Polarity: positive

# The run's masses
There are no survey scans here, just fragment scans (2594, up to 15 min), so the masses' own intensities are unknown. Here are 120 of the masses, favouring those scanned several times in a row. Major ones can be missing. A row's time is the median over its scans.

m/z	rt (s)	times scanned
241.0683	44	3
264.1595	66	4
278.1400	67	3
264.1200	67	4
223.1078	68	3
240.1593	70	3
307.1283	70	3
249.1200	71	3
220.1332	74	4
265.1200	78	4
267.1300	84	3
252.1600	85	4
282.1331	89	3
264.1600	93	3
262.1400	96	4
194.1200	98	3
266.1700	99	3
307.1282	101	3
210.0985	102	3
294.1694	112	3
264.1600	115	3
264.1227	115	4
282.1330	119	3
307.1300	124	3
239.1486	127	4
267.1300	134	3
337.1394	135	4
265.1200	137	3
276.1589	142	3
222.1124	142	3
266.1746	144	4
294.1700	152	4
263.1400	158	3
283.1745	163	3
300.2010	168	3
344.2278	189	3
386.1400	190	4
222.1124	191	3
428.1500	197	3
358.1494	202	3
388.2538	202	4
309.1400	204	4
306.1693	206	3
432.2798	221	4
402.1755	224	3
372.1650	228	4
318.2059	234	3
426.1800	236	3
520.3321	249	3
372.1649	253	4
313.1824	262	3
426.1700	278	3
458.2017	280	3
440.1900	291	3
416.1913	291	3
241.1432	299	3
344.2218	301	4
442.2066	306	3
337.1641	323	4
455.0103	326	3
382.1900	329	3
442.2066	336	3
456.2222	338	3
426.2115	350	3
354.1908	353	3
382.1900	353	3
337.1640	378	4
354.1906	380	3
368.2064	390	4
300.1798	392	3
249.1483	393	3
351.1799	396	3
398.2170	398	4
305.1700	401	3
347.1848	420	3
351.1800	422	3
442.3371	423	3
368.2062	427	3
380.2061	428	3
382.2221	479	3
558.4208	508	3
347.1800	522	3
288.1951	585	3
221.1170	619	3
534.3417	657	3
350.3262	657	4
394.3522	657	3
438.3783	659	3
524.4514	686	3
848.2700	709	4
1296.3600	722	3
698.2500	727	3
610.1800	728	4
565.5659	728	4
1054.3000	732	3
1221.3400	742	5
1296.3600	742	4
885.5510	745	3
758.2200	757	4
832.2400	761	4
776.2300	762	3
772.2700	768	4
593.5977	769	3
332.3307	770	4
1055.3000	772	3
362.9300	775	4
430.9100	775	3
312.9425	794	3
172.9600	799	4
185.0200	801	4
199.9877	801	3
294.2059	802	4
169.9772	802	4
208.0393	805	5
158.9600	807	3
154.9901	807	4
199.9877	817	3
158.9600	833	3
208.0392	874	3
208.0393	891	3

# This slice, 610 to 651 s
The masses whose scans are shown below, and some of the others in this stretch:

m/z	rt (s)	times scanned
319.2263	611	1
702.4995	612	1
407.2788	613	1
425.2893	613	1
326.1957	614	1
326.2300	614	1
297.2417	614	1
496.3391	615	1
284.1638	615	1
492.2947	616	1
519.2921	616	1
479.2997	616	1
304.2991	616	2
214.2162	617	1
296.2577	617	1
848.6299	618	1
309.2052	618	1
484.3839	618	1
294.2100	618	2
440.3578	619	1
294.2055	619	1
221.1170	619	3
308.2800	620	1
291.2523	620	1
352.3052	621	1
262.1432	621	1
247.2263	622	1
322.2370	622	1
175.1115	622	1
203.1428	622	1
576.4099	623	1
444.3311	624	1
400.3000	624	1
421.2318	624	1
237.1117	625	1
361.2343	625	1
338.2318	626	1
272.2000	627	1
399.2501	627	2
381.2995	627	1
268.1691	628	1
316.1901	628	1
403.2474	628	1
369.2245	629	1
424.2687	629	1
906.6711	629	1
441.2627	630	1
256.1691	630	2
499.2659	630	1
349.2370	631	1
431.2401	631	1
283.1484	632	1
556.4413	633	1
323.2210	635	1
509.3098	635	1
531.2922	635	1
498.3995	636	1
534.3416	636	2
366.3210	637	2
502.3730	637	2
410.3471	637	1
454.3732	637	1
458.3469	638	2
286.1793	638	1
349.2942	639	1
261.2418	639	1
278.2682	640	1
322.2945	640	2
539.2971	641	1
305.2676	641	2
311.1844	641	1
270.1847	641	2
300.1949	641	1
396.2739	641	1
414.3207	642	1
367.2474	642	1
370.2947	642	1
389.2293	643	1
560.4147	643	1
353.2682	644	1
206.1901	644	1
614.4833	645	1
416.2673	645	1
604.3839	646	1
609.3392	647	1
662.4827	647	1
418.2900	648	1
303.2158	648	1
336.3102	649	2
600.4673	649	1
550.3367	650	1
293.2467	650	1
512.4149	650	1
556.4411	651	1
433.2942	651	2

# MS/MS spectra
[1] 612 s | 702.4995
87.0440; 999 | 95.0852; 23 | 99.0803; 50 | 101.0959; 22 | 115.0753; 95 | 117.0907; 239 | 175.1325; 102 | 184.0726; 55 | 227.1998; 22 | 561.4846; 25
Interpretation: Best ion formula, uncertain: C34H72NO13+. This scan alone may not settle the call.
Assigned peaks: 87.0440: C4H7O2+; 99.0803: C6H11O+; 115.0753: C6H11O2+; 117.0907: C6H13O2+; 175.1325: C9H19O3+

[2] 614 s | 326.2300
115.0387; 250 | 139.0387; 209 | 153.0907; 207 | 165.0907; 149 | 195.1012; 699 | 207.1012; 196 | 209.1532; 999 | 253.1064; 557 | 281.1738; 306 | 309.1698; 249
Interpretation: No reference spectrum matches. No confident formula. Fragments with one fitting formula: 115.0387 C5H7O3+.

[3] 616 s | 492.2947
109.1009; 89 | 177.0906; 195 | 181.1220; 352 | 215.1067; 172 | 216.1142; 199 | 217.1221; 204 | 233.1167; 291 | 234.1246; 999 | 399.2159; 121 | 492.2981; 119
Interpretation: C27H42NO7+; most likely C27H38O7 as [M+NH4]+. No structure assigned.
Assigned peaks: 109.1009: C8H13+; 177.0906: C11H13O2+; 181.1220: C11H17O2+; 215.1067: C14H15O2+; 216.1142: C14H16O2+•; 217.1221: C14H17O2+; 233.1167: C14H17O3+; 234.1246: C14H18O3+•; 399.2159: C24H31O5+; 492.2981: C27H42NO7+ (precursor)

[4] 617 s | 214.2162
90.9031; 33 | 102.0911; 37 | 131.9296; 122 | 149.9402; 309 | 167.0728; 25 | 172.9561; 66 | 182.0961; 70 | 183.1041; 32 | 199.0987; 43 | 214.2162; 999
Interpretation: C13H28NO+; most likely C13H27NO as [M+H]+. No structure assigned.

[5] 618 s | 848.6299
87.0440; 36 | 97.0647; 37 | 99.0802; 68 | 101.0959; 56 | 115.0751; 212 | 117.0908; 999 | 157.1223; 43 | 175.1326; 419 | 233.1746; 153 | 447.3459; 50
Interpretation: [M+NH4]+ of C42H86O15, probably CC(O)COC(C)COC(C)COC(C)COC(C)COC(C)COC(C)COC(C)COC(C)COC(C)COC(C)COC(C)COC(C)COC(C)CO. Class: Organooxygen compounds.
Ranked candidates for C42H86O15 [M+NH4]+: 78% CC(O)COC(C)COC(C)COC(C)COC(C)COC(C)COC(C)COC(C)COC(C)COC(C)COC(C)COC(C)COC(C)COC(C)CO; 22% not listed
Assigned peaks: 99.0802: C6H11O+; 101.0959: C6H13O+; 115.0751: C6H11O2+; 117.0908: C6H13O2+; 157.1223: C9H17O2+; 175.1326: C9H19O3+; 233.1746: C12H25O4+; 447.3459: C28H47O4+

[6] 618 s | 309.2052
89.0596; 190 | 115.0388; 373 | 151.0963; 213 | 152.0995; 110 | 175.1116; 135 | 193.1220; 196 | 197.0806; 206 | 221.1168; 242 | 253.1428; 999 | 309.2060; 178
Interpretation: C18H29O4+; most likely C18H28O4 as [M+H]+. No structure assigned.
Assigned peaks: 115.0388: C5H7O3+; 151.0963: C6H15O4+; 175.1116: C12H15O+; 193.1220: C12H17O2+; 197.0806: C10H13O4+; 221.1168: C13H17O3+ loss of C5H12O; 253.1428: C14H21O4+ loss of C4H8; 309.2060: C18H29O4+ (precursor)

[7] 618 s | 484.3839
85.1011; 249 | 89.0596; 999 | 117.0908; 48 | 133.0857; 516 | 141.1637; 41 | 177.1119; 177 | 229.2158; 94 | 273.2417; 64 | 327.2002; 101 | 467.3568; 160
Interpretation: Tentatively CCCCCCCCCCOCCOCCOCCOCCOCCOCCOCCO or a related isomer (C24H50O8, [M+NH4]+). Class: Organooxygen compounds.
Assigned peaks: 85.1011: C6H13+; 89.0596: C4H9O2+; 117.0908: C6H13O2+; 133.0857: C6H13O3+; 141.1637: C10H21+; 177.1119: C8H17O4+; 229.2158: C14H29O2+; 327.2002: C14H31O8+; 467.3568: C24H51O8+ loss of NH3

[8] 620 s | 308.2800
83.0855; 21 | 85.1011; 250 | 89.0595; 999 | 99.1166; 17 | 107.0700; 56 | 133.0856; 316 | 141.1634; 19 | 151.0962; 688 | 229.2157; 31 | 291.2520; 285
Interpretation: Tentatively 2-[2-(2-decoxyethoxy)ethoxy]ethanol, CCCCCCCCCCOCCOCCOCCO or a related isomer (C16H34O4, [M+NH4]+).
Assigned peaks: 85.1011: C6H13+; 107.0700: C4H11O3+; 151.0962: C6H15O4+; 291.2520: C16H35O4+ loss of NH3

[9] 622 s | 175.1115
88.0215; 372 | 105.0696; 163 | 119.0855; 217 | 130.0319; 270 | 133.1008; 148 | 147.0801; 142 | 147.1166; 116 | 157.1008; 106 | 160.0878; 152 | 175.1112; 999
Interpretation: Composition C12H15O+; not identified further.
Assigned peaks: 105.0696: C8H9+ loss of C4H6O; 119.0855: C9H11+ loss of C3H4O; 133.1008: C10H13+ loss of C2H2O; 147.0801: C10H11O+ loss of C2H4; 147.1166: C11H15+ loss of CO; 157.1008: C12H13+ loss of H2O; 160.0878: C11H12O+•; 175.1112: C12H15O+ (precursor)

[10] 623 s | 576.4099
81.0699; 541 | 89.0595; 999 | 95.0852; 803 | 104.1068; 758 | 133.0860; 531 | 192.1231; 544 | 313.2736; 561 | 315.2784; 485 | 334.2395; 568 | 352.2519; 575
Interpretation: Composition C30H58NO9+; not identified further. This scan alone may not settle the call.
Assigned peaks: 81.0699: C6H9+; 89.0595: C4H9O2+; 95.0852: C7H11+; 133.0860: C6H13O3+; 192.1231: C8H18NO4+; 313.2736: C19H37O3+

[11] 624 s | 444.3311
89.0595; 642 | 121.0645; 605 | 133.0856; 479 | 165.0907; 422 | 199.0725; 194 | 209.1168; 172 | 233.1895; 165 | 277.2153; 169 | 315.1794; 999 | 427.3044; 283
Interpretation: [M+NH4]+ of C24H42O6, probably CC(C)(C)CC(C)(C)c1ccc(OCCOCCOCCOCCOCCO)cc1.
Ranked candidates for C24H42O6 [M+NH4]+: 76% CC(C)(C)CC(C)(C)c1ccc(OCCOCCOCCOCCOCCO)cc1; 24% not listed
Assigned peaks: 121.0645: C8H9O+; 165.0907: C10H13O2+; 209.1168: C12H17O3+; 233.1895: C16H25O+ from *CCOc1ccc(C(C)(C)CC(C)(C)C)cc1; 315.1794: C16H27O6+ from *c1ccc(OCCOCCOCCOCCOCCO)cc1; 427.3044: C24H43O6+ loss of NH3

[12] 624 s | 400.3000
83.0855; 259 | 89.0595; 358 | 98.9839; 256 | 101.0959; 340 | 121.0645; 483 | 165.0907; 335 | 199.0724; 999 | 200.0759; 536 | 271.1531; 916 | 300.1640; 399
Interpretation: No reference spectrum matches. No confident formula. Fragments with one fitting formula: 121.0645 C8H9O+, 101.0959 C6H13O+, 89.0595 C4H9O2+, 83.0855 C6H11+. Possible markers: 89.0595 (polyethylene glycol unit).

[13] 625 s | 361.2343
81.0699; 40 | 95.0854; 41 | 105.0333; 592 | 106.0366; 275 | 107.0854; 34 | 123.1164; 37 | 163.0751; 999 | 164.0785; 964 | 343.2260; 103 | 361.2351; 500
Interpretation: Best ion formula, uncertain: C20H34NaO4+.
Assigned peaks: 95.0854: C7H11+; 105.0333: C7H5O+; 163.0751: C10H11O2+; 361.2351: C20H34NaO4+ (precursor)

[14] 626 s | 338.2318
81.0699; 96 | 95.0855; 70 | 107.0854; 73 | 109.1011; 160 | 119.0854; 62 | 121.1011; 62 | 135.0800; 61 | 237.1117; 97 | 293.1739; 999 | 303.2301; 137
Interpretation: Best ion formula, uncertain: C19H32NO4+. This scan alone may not settle the call.
Assigned peaks: 81.0699: C6H9+; 95.0855: C7H11+; 107.0854: C8H11+; 109.1011: C8H13+; 119.0854: C9H11+; 121.1011: C9H13+; 135.0800: C9H11O+; 237.1117: C13H17O4+; 293.1739: C17H25O4+ loss of C2H7N

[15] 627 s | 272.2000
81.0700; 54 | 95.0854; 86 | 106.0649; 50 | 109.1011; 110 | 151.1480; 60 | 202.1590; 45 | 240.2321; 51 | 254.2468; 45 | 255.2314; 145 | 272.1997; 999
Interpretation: C18H26NO+; most likely C18H25NO as [M+H]+. No structure assigned.
Assigned peaks: 81.0700: C6H9+; 95.0854: C7H11+; 106.0649: C7H8N+; 109.1011: C8H13+; 151.1480: C11H19+; 202.1590: C14H20N+ loss of C4H6O; 272.1997: C18H26NO+ (precursor)

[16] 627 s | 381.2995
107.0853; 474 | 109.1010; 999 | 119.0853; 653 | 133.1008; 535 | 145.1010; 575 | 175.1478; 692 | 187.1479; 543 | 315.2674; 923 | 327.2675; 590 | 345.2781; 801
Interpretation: Composition C23H41O4+; not identified further.
Assigned peaks: 107.0853: C8H11+; 109.1010: C8H13+; 119.0853: C9H11+; 133.1008: C10H13+; 145.1010: C11H13+; 175.1478: C13H19+; 187.1479: C14H19+; 315.2674: C22H35O+; 327.2675: C23H35O+ loss of 3 H2O; 345.2781: C23H37O2+ loss of 2 H2O

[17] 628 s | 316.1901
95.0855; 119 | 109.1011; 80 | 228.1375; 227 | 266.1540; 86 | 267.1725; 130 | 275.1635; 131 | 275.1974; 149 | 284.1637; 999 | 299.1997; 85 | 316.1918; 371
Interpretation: C19H26NO3+; most likely C19H25NO3 as [M+H]+. No structure assigned.
Assigned peaks: 95.0855: C7H11+; 109.1011: C8H13+; 228.1375: C15H18NO+ loss of C4H8O2; 266.1540: C18H20NO+; 275.1635: C17H23O3+ loss of C2H3N; 284.1637: C18H22NO2+ loss of CH4O; 316.1918: C19H26NO3+ (precursor)

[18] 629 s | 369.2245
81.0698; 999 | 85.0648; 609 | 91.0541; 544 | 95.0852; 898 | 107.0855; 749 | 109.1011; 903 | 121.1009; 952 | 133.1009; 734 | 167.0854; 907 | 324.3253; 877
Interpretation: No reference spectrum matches. Tentative formulas, best first: C18H34NaO6+, score 0.10. Fragments with one fitting formula: 133.1009 C10H13+, 121.1009 C9H13+, 109.1011 C8H13+, 107.0855 C8H11+, 95.0852 C7H11+, 91.0541 C7H7+, 85.0648 C5H9O+, 81.0698 C6H9+. Possible markers: 91.0541 (benzyl or tropylium).

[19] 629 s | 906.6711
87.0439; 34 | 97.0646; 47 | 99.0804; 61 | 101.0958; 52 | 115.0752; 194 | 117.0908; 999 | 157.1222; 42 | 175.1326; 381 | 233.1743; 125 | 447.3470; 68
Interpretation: [M+NH4]+ of C45H92O16, probably CC(O)COC(C)COC(C)COC(C)COC(C)COC(C)COC(C)COC(C)COC(C)COC(C)COC(C)COC(C)COC(C)COC(C)COC(C)CO. Class: Organooxygen compounds.
Ranked candidates for C45H92O16 [M+NH4]+: 77% CC(O)COC(C)COC(C)COC(C)COC(C)COC(C)COC(C)COC(C)COC(C)COC(C)COC(C)COC(C)COC(C)COC(C)COC(C)CO; 23% not listed
Assigned peaks: 97.0646: C6H9O+; 99.0804: C6H11O+; 101.0958: C6H13O+; 115.0752: C6H11O2+; 117.0908: C6H13O2+; 157.1222: C9H17O2+; 175.1326: C9H19O3+; 233.1743: C12H25O4+; 447.3470: C28H47O4+

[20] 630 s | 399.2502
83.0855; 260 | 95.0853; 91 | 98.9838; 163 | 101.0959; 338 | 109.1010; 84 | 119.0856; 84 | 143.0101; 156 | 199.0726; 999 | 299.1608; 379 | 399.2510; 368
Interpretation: [M+H]+ of C18H39O7P, probably Tri(butoxyethyl)phosphate, CCCCOCCOP(=O)(OCCOCCCC)OCCOCCCC.
Ranked candidates for C18H39O7P [M+H]+: 87% Tri(butoxyethyl)phosphate, CCCCOCCOP(=O)(OCCOCCCC)OCCOCCCC; 13% not listed
Assigned peaks: 83.0855: C6H11+; 95.0853: C7H11+; 98.9838: H4O4P+; 101.0959: C6H13O+ from *CCOCCCC; 109.1010: C8H13+; 119.0856: C9H11+; 143.0101: C2H8O5P+; 199.0726: C6H16O5P+; 299.1608: C12H28O6P+ from *OP(=O)(OCCOCCCC)OCCOCCCC; 399.2510: C18H40O7P+ (precursor)

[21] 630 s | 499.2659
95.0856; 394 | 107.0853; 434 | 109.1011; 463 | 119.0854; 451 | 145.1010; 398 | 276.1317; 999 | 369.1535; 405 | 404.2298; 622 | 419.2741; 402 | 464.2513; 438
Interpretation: Best ion formula, uncertain: C27H40NaO7+.
Assigned peaks: 95.0856: C7H11+; 107.0853: C8H11+; 109.1011: C8H13+; 119.0854: C9H11+; 145.1010: C11H13+

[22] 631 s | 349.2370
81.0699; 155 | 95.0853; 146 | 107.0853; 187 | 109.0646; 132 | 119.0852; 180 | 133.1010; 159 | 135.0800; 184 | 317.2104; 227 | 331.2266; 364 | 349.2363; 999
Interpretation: Composition C21H33O4+; not identified further.
Assigned peaks: 81.0699: C6H9+; 95.0853: C7H11+; 107.0853: C8H11+; 109.0646: C7H9O+; 119.0852: C9H11+; 133.1010: C10H13+; 135.0800: C9H11O+; 317.2104: C20H29O3+ loss of CH4O; 331.2266: C21H31O3+ loss of H2O; 349.2363: C21H33O4+ (precursor)

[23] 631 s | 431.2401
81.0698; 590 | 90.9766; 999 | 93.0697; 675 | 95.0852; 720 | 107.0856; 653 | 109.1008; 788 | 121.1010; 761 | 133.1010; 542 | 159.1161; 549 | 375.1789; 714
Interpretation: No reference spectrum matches. No confident formula. Fragments with one fitting formula: 159.1161 C12H15+, 133.1010 C10H13+, 121.1010 C9H13+, 109.1008 C8H13+, 107.0856 C8H11+, 95.0852 C7H11+, 93.0697 C7H9+, 81.0698 C6H9+.

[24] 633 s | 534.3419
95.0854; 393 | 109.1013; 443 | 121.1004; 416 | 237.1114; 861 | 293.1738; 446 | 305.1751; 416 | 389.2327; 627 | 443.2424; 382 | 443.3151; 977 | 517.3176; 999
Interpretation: C30H48NO7+; most likely C30H44O7 as [M+NH4]+. No structure assigned. This scan alone may not settle the call.
Assigned peaks: 95.0854: C7H11+; 109.1013: C8H13+; 121.1004: C9H13+; 237.1114: C13H17O4+; 293.1738: C17H25O4+; 305.1751: C18H25O4+; 389.2327: C23H33O5+; 443.3151: C28H43O4+ loss of C2H5NO3

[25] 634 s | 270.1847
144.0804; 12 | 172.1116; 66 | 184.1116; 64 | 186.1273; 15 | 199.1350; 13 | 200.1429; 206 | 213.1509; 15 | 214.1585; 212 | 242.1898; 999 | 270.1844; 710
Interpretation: C18H24NO+; most likely C18H23NO as [M+H]+. No structure assigned.
Assigned peaks: 172.1116: C12H14N+ loss of C6H10O; 184.1116: C13H14N+ loss of C5H10O; 200.1429: C14H18N+ loss of C4H6O; 214.1585: C15H20N+ loss of C3H4O; 242.1898: C17H24N+ loss of CO; 270.1844: C18H24NO+ (precursor)

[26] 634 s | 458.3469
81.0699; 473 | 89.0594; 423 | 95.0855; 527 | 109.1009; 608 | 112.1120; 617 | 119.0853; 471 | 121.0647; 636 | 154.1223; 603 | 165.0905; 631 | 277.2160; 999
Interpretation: Composition C25H48NO6+; not identified further. This scan alone may not settle the call.
Assigned peaks: 81.0699: C6H9+; 95.0855: C7H11+; 109.1009: C8H13+; 119.0853: C9H11+; 121.0647: C8H9O+; 154.1223: C9H16NO+; 165.0905: C10H13O2+

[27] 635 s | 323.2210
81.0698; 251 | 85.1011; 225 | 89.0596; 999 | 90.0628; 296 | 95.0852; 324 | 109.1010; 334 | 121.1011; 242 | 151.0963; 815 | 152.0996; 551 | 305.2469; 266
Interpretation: C19H31O4+; most likely C19H30O4 as [M+H]+. No structure assigned.
Assigned peaks: 81.0698: C6H9+; 85.1011: C6H13+; 95.0852: C7H11+; 109.1010: C8H13+; 121.1011: C9H13+; 151.0963: C6H15O4+

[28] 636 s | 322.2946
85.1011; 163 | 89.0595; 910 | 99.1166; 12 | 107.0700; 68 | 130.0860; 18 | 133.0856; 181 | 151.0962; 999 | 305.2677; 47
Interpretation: Tentatively 2-[2-(2-undecoxyethoxy)ethoxy]ethanol, CCCCCCCCCCCOCCOCCOCCO or a related isomer (C17H36O4, [M+NH4]+). Class: Organooxygen compounds.
Assigned peaks: 85.1011: C6H13+; 107.0700: C4H11O3+; 151.0962: C6H15O4+; 305.2677: C17H37O4+ loss of NH3

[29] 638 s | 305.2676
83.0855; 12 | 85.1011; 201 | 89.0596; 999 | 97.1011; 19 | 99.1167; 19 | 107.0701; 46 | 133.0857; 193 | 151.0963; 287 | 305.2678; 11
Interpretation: Appears at about the same time as scan 28, and together they fit one molecule, C17H36O4, as [M+NH4]+ there and [M+H]+ here. Likely 2-[2-(2-undecoxyethoxy)ethoxy]ethanol, CCCCCCCCCCCOCCOCCOCCO or a close isomer (C17H36O4, [M+H]+).
Assigned peaks: 85.1011: C6H13+; 107.0701: C4H11O3+; 151.0963: C6H15O4+; 305.2678: C17H37O4+ (precursor)

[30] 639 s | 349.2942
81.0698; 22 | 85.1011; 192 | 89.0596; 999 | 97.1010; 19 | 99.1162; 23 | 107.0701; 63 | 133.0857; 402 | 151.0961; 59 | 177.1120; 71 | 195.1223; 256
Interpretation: Composition C19H41O5+; not identified further.
Assigned peaks: 85.1011: C6H13+; 107.0701: C4H11O3+; 151.0961: C6H15O4+; 195.1223: C8H19O5+

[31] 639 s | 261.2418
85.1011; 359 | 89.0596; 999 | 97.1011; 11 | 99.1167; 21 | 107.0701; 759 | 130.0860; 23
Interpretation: Likely 2-(2-undecoxyethoxy)ethanol, CCCCCCCCCCCOCCOCCO or a close isomer (C15H32O3, [M+H]+).
Assigned peaks: 85.1011: C6H13+; 107.0701: C4H11O3+

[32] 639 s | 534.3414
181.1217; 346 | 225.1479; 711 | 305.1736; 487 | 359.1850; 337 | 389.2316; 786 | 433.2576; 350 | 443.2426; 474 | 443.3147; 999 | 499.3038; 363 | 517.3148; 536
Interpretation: C30H48NO7+; most likely C30H44O7 as [M+NH4]+. No structure assigned.
Assigned peaks: 181.1217: C11H17O2+; 225.1479: C13H21O3+; 305.1736: C18H25O4+; 359.1850: C21H27O5+; 389.2316: C23H33O5+; 433.2576: C25H37O6+; 443.3147: C28H43O4+ loss of C2H5NO3; 499.3038: C30H43O6+ loss of H2O + NH3; 517.3148: C30H45O7+ loss of NH3

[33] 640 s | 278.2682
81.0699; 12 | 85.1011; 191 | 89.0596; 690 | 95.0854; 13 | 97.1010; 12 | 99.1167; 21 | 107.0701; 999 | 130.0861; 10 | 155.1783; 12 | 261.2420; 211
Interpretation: Appears at about the same time as scan 31, and the two masses fit one molecule, C15H32O3, as [M+H]+ there and [M+NH4]+ here. That would make the ion C15H36NO3+.
Ranked candidates for C15H32O3 [M+NH4]+: 40% 2-(2-undecoxyethoxy)ethanol, CCCCCCCCCCCOCCOCCO; 5% 2-[2-(9-methyldecoxy)ethoxy]ethanol, CC(C)CCCCCCCCOCCOCCO; 55% not listed
Assigned peaks: 85.1011: C6H13+; 107.0701: C4H11O3+; 261.2420: C15H33O3+ loss of NH3

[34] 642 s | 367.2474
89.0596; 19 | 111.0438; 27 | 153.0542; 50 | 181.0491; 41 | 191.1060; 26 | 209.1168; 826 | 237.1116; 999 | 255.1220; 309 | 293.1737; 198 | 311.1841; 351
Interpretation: Best ion formula, uncertain: C21H35O5+.
Assigned peaks: 153.0542: C8H9O3+; 181.0491: C9H9O4+; 209.1168: C12H17O3+; 237.1116: C13H17O4+; 255.1220: C13H19O5+; 293.1737: C17H25O4+ loss of C4H10O; 311.1841: C17H27O5+ loss of C4H8

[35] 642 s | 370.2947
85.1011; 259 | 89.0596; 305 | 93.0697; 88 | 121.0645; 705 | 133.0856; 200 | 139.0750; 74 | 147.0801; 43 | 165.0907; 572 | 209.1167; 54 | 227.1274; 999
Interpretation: C21H40NO4+; most likely C21H36O4 as [M+NH4]+. No structure assigned.
Ranked candidates for C21H36O4 [M+NH4]+: 29% CCCCCCC(C)(C)c1ccc(OCCOCCOCCO)cc1; 71% not listed
Assigned peaks: 85.1011: C6H13+; 93.0697: C7H9+; 121.0645: C8H9O+; 139.0750: C8H11O2+; 147.0801: C10H11O+; 165.0907: C10H13O2+; 227.1274: C12H19O4+

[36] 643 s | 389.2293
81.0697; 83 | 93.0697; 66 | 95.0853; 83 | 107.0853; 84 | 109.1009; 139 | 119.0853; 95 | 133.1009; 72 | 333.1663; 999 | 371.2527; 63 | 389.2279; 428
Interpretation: C21H34NaO5+; most likely C21H34O5 as [M+Na]+. No structure assigned.
Assigned peaks: 81.0697: C6H9+; 93.0697: C7H9+; 95.0853: C7H11+; 107.0853: C8H11+; 109.1009: C8H13+; 119.0853: C9H11+; 133.1009: C10H13+; 333.1663: C17H26NaO5+ loss of C4H8; 389.2279: C21H34NaO5+ (precursor)

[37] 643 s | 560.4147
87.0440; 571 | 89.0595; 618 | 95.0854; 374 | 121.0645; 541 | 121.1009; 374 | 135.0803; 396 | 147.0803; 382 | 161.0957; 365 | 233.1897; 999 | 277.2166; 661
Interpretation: C30H58NO8+; most likely C30H54O8 as [M+NH4]+. No structure assigned.
Assigned peaks: 87.0440: C4H7O2+; 95.0854: C7H11+; 121.0645: C8H9O+; 121.1009: C9H13+; 135.0803: C9H11O+; 147.0803: C10H11O+; 161.0957: C11H13O+; 233.1897: C16H25O+; 277.2166: C18H29O2+

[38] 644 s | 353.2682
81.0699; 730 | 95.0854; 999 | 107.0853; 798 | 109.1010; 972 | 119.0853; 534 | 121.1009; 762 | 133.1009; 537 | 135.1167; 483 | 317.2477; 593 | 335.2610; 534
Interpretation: Elutes with scan 35, and the two masses fit one molecule, C21H36O4, as [M+NH4]+ there and [M+H]+ here. The ion is then C21H37O4+.
Assigned peaks: 81.0699: C6H9+; 95.0854: C7H11+; 107.0853: C8H11+; 109.1010: C8H13+; 119.0853: C9H11+; 121.1009: C9H13+; 133.1009: C10H13+; 135.1167: C10H15+; 317.2477: C21H33O2+ loss of 2 H2O

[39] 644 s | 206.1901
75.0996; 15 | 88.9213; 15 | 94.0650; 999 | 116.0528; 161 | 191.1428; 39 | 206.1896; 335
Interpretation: C14H24N+; most likely C14H23N as [M+H]+. No structure assigned.
Assigned peaks: 94.0650: C6H8N+; 206.1896: C14H24N+ (precursor)

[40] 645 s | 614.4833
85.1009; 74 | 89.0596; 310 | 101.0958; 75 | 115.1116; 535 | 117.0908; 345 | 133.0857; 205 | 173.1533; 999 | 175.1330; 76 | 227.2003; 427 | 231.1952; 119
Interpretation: C31H68NO10+; most likely C31H64O10 as [M+NH4]+. No structure assigned. Class: Organooxygen compounds.
Ranked candidates for C31H64O10 [M+NH4]+: 43% CCCCOCC(C)OCC(C)OCC(C)OCC(C)OCC(C)OCC(C)OCC(C)OCC(C)OCC(C)O; 14% CCCCOC(C)COC(C)COC(C)COC(C)COC(C)COC(C)COC(C)COC(C)COC(C)CO; 43% not listed
Assigned peaks: 85.1009: C6H13+; 89.0596: C4H9O2+; 101.0958: C6H13O+; 115.1116: C7H15O+; 117.0908: C6H13O2+; 133.0857: C6H13O3+; 173.1533: C10H21O2+; 175.1330: C9H19O3+; 227.2003: C14H27O2+; 231.1952: C13H27O3+

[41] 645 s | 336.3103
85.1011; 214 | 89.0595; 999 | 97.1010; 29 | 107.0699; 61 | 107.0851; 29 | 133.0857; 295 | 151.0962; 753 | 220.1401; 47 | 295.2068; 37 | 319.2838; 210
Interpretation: Likely Triethylene Glycol Monododecyl Ether, CCCCCCCCCCCCOCCOCCOCCO or a close isomer (C18H38O4, [M+NH4]+).
Assigned peaks: 85.1011: C6H13+; 107.0699: C4H11O3+; 151.0962: C6H15O4+; 319.2838: C18H39O4+ loss of NH3

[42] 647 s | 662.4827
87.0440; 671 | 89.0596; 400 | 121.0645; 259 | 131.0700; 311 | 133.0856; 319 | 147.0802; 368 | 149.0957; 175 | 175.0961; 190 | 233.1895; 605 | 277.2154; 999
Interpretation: C35H68NO10+; most likely C35H64O10 as [M+NH4]+. No structure assigned.
Assigned peaks: 87.0440: C4H7O2+; 121.0645: C8H9O+; 131.0700: C6H11O3+; 147.0802: C10H11O+; 149.0957: C10H13O+; 175.0961: C8H15O4+; 233.1895: C16H25O+; 277.2154: C18H29O2+

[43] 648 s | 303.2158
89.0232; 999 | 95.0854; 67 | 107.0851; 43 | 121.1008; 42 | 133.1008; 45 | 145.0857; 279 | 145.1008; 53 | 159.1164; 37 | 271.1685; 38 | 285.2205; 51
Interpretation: C16H31O5+; most likely C16H30O5 as [M+H]+. No structure assigned.
Assigned peaks: 89.0232: C3H5O3+; 95.0854: C7H11+; 107.0851: C8H11+; 121.1008: C9H13+; 133.1008: C10H13+; 145.0857: C7H13O3+; 145.1008: C11H13+

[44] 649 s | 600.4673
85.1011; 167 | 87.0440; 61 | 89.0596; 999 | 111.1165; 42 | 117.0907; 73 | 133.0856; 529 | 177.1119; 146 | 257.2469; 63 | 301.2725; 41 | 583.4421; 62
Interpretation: C30H66NO10+; most likely C30H62O10 as [M+NH4]+. No structure assigned. Class: Organooxygen compounds.
Ranked candidates for C30H62O10 [M+NH4]+: 51% CCCCCCCCCCOCC(C)OCC(C)OCCOCCOCCOCCOCCOCCOCCO; 3% Polidocanol, CCCCCCCCCCCCOCCOCCOCCOCCOCCOCCOCCOCCOCCO; 46% not listed
Assigned peaks: 85.1011: C6H13+; 87.0440: C4H7O2+; 89.0596: C4H9O2+; 111.1165: C8H15+; 117.0907: C6H13O2+; 133.0856: C6H13O3+; 177.1119: C8H17O4+; 257.2469: C16H33O2+; 301.2725: C18H37O3+; 583.4421: C30H63O10+ loss of NH3

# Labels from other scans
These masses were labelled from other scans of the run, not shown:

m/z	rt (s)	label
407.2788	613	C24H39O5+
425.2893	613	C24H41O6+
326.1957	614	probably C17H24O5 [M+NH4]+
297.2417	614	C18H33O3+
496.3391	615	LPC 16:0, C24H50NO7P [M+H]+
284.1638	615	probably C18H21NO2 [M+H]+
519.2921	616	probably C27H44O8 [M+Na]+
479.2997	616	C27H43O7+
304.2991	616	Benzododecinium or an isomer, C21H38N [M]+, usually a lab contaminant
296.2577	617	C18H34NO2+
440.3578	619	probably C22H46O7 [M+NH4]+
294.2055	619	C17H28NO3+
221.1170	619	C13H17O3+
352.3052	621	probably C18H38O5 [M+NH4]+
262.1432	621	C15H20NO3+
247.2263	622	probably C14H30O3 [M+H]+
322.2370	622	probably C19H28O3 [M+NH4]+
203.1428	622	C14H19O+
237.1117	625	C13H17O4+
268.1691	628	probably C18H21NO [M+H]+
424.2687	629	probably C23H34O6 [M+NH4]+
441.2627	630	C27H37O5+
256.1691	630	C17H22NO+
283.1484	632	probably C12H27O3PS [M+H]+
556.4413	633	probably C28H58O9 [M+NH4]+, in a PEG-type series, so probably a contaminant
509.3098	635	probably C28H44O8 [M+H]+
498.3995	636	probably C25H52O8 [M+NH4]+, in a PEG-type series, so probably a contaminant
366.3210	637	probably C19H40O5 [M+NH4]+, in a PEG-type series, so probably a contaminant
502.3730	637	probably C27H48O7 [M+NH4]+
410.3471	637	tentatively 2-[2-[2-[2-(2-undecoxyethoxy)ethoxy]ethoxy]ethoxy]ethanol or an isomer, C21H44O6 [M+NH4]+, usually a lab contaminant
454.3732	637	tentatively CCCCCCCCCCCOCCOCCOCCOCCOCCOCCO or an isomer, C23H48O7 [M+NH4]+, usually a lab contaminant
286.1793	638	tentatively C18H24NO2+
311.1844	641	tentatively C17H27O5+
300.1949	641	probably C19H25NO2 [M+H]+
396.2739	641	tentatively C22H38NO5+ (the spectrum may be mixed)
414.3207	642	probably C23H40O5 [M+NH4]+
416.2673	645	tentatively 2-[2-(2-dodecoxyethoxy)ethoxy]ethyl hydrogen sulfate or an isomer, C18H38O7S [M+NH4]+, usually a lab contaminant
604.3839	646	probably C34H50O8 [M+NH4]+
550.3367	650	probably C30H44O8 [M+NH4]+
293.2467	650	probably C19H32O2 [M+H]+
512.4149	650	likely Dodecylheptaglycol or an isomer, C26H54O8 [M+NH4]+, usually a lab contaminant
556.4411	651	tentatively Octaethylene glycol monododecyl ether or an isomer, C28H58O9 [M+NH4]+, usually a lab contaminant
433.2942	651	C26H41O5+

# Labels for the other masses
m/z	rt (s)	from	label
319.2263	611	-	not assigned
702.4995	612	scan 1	tentatively C34H72NO13+
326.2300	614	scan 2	not assigned
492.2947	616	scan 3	probably C27H38O7 [M+NH4]+
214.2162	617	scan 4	probably C13H27NO [M+H]+
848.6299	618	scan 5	likely CC(O)COC(C)COC(C)COC(C)COC(C)COC(C)COC(C)COC(C)COC(C)COC(C)COC(C)COC(C)COC(C)COC(C)CO, C42H86O15 [M+NH4]+, usually a lab contaminant
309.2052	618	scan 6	probably C18H28O4 [M+H]+
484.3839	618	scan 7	tentatively CCCCCCCCCCOCCOCCOCCOCCOCCOCCOCCO or an isomer, C24H50O8 [M+NH4]+, usually a lab contaminant
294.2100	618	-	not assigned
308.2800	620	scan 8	tentatively 2-[2-(2-decoxyethoxy)ethoxy]ethanol or an isomer, C16H34O4 [M+NH4]+, usually a lab contaminant
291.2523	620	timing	probably [M+H]+ of the molecule that gives 308.2800 (tentatively 2-[2-(2-decoxyethoxy)ethoxy]ethanol or an isomer), usually a lab contaminant
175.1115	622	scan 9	C12H15O+
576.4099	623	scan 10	probably C30H58NO9+
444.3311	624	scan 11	likely CC(C)(C)CC(C)(C)c1ccc(OCCOCCOCCOCCOCCO)cc1, C24H42O6 [M+NH4]+, usually a lab contaminant
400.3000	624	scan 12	not assigned
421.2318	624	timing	probably [M+Na]+ of the molecule that gives 399.2501 (likely Tri(butoxyethyl)phosphate), usually a lab contaminant
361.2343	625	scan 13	tentatively C20H34NaO4+
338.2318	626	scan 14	tentatively C19H32NO4+
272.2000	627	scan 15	probably C18H25NO [M+H]+
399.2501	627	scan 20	likely Tri(butoxyethyl)phosphate, C18H39O7P [M+H]+, usually a lab contaminant
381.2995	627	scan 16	C23H41O4+
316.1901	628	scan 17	probably C19H25NO3 [M+H]+
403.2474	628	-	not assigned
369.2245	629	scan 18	not assigned
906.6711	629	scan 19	likely CC(O)COC(C)COC(C)COC(C)COC(C)COC(C)COC(C)COC(C)COC(C)COC(C)COC(C)COC(C)COC(C)COC(C)COC(C)CO, C45H92O16 [M+NH4]+, usually a lab contaminant
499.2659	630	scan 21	tentatively C27H40NaO7+
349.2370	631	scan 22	C21H33O4+
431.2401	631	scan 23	not assigned
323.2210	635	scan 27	probably C19H30O4 [M+H]+
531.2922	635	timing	probably [M+Na]+ of the molecule that gives 509.3098 (C28H44O8)
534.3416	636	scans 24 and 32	probably C30H44O7 [M+NH4]+
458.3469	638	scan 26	probably C25H48NO6+
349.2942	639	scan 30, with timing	probably [M+H]+ of the molecule that gives 366.3210 (C19H40O5), in a PEG-type series, so probably a contaminant
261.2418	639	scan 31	likely 2-(2-undecoxyethoxy)ethanol or an isomer, C15H32O3 [M+H]+, usually a lab contaminant
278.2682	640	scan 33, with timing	probably [M+NH4]+ of the molecule that gives 261.2418 (likely 2-(2-undecoxyethoxy)ethanol or an isomer), usually a lab contaminant
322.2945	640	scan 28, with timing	probably [M+NH4]+ of the molecule that gives 305.2676 (likely 2-[2-(2-undecoxyethoxy)ethoxy]ethanol or an isomer), usually a lab contaminant
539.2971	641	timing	probably [M+Na]+ of the molecule that gives 534.3416 (C30H44O7)
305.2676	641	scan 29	likely 2-[2-(2-undecoxyethoxy)ethoxy]ethanol or an isomer, C17H36O4 [M+H]+, usually a lab contaminant
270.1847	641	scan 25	probably C18H23NO [M+H]+
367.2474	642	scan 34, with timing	probably [M+H]+ of the molecule that gives 389.2293 (C21H34O5)
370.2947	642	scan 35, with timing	probably [M+NH4]+ of the molecule that gives 353.2682 (C21H36O4)
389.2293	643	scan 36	probably C21H34O5 [M+Na]+
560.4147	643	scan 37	probably C30H54O8 [M+NH4]+
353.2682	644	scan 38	probably C21H36O4 [M+H]+
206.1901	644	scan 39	probably C14H23N [M+H]+
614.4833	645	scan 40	probably C31H64O10 [M+NH4]+, in a PEG-type series, so probably a contaminant
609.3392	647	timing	probably [M+Na]+ of the molecule that gives 604.3839 (C34H50O8)
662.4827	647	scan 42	probably C35H64O10 [M+NH4]+
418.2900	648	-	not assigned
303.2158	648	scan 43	probably C16H30O5 [M+H]+
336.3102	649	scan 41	likely Triethylene Glycol Monododecyl Ether or an isomer, C18H38O4 [M+NH4]+, usually a lab contaminant
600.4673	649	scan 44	probably C30H62O10 [M+NH4]+, in a PEG-type series, so probably a contaminant

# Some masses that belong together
- At 620 s, 2 masses probably come from one molecule, tentatively 2-[2-(2-decoxyethoxy)ethoxy]ethanol or an isomer (C16H34O4), usually a lab contaminant: 308.2800 [M+NH4]+ and 291.2523 [M+H]+.
- At 627 s, 2 masses probably come from one molecule, likely Tri(butoxyethyl)phosphate (C18H39O7P), usually a lab contaminant: 399.2501 [M+H]+ and 421.2318 [M+Na]+.
- At 635 s, 2 masses probably come from one molecule, C28H44O8: 509.3098 [M+H]+ and 531.2922 [M+Na]+.
- At 636 s, 2 masses probably come from one molecule, C30H44O7: 534.3416 [M+NH4]+ and 539.2971 [M+Na]+.
- At 637 s, 2 masses probably come from one molecule, C19H40O5, in a PEG-type series, so probably a contaminant: 366.3210 [M+NH4]+ and 349.2942 [M+H]+.
- At 639 s, 2 masses probably come from one molecule, likely 2-(2-undecoxyethoxy)ethanol or an isomer (C15H32O3), usually a lab contaminant: 261.2418 [M+H]+ and 278.2682 [M+NH4]+.
- At 641 s, 2 masses probably come from one molecule, likely 2-[2-(2-undecoxyethoxy)ethoxy]ethanol or an isomer (C17H36O4), usually a lab contaminant: 305.2676 [M+H]+ and 322.2945 [M+NH4]+.
- At 643 s, 2 masses probably come from one molecule, C21H34O5: 389.2293 [M+Na]+ and 367.2474 [M+H]+.
- At 644 s, 2 masses probably come from one molecule, C21H36O4: 353.2682 [M+H]+ and 370.2947 [M+NH4]+.
- At 646 s, 2 masses probably come from one molecule, C34H50O8: 604.3839 [M+NH4]+ and 609.3392 [M+Na]+.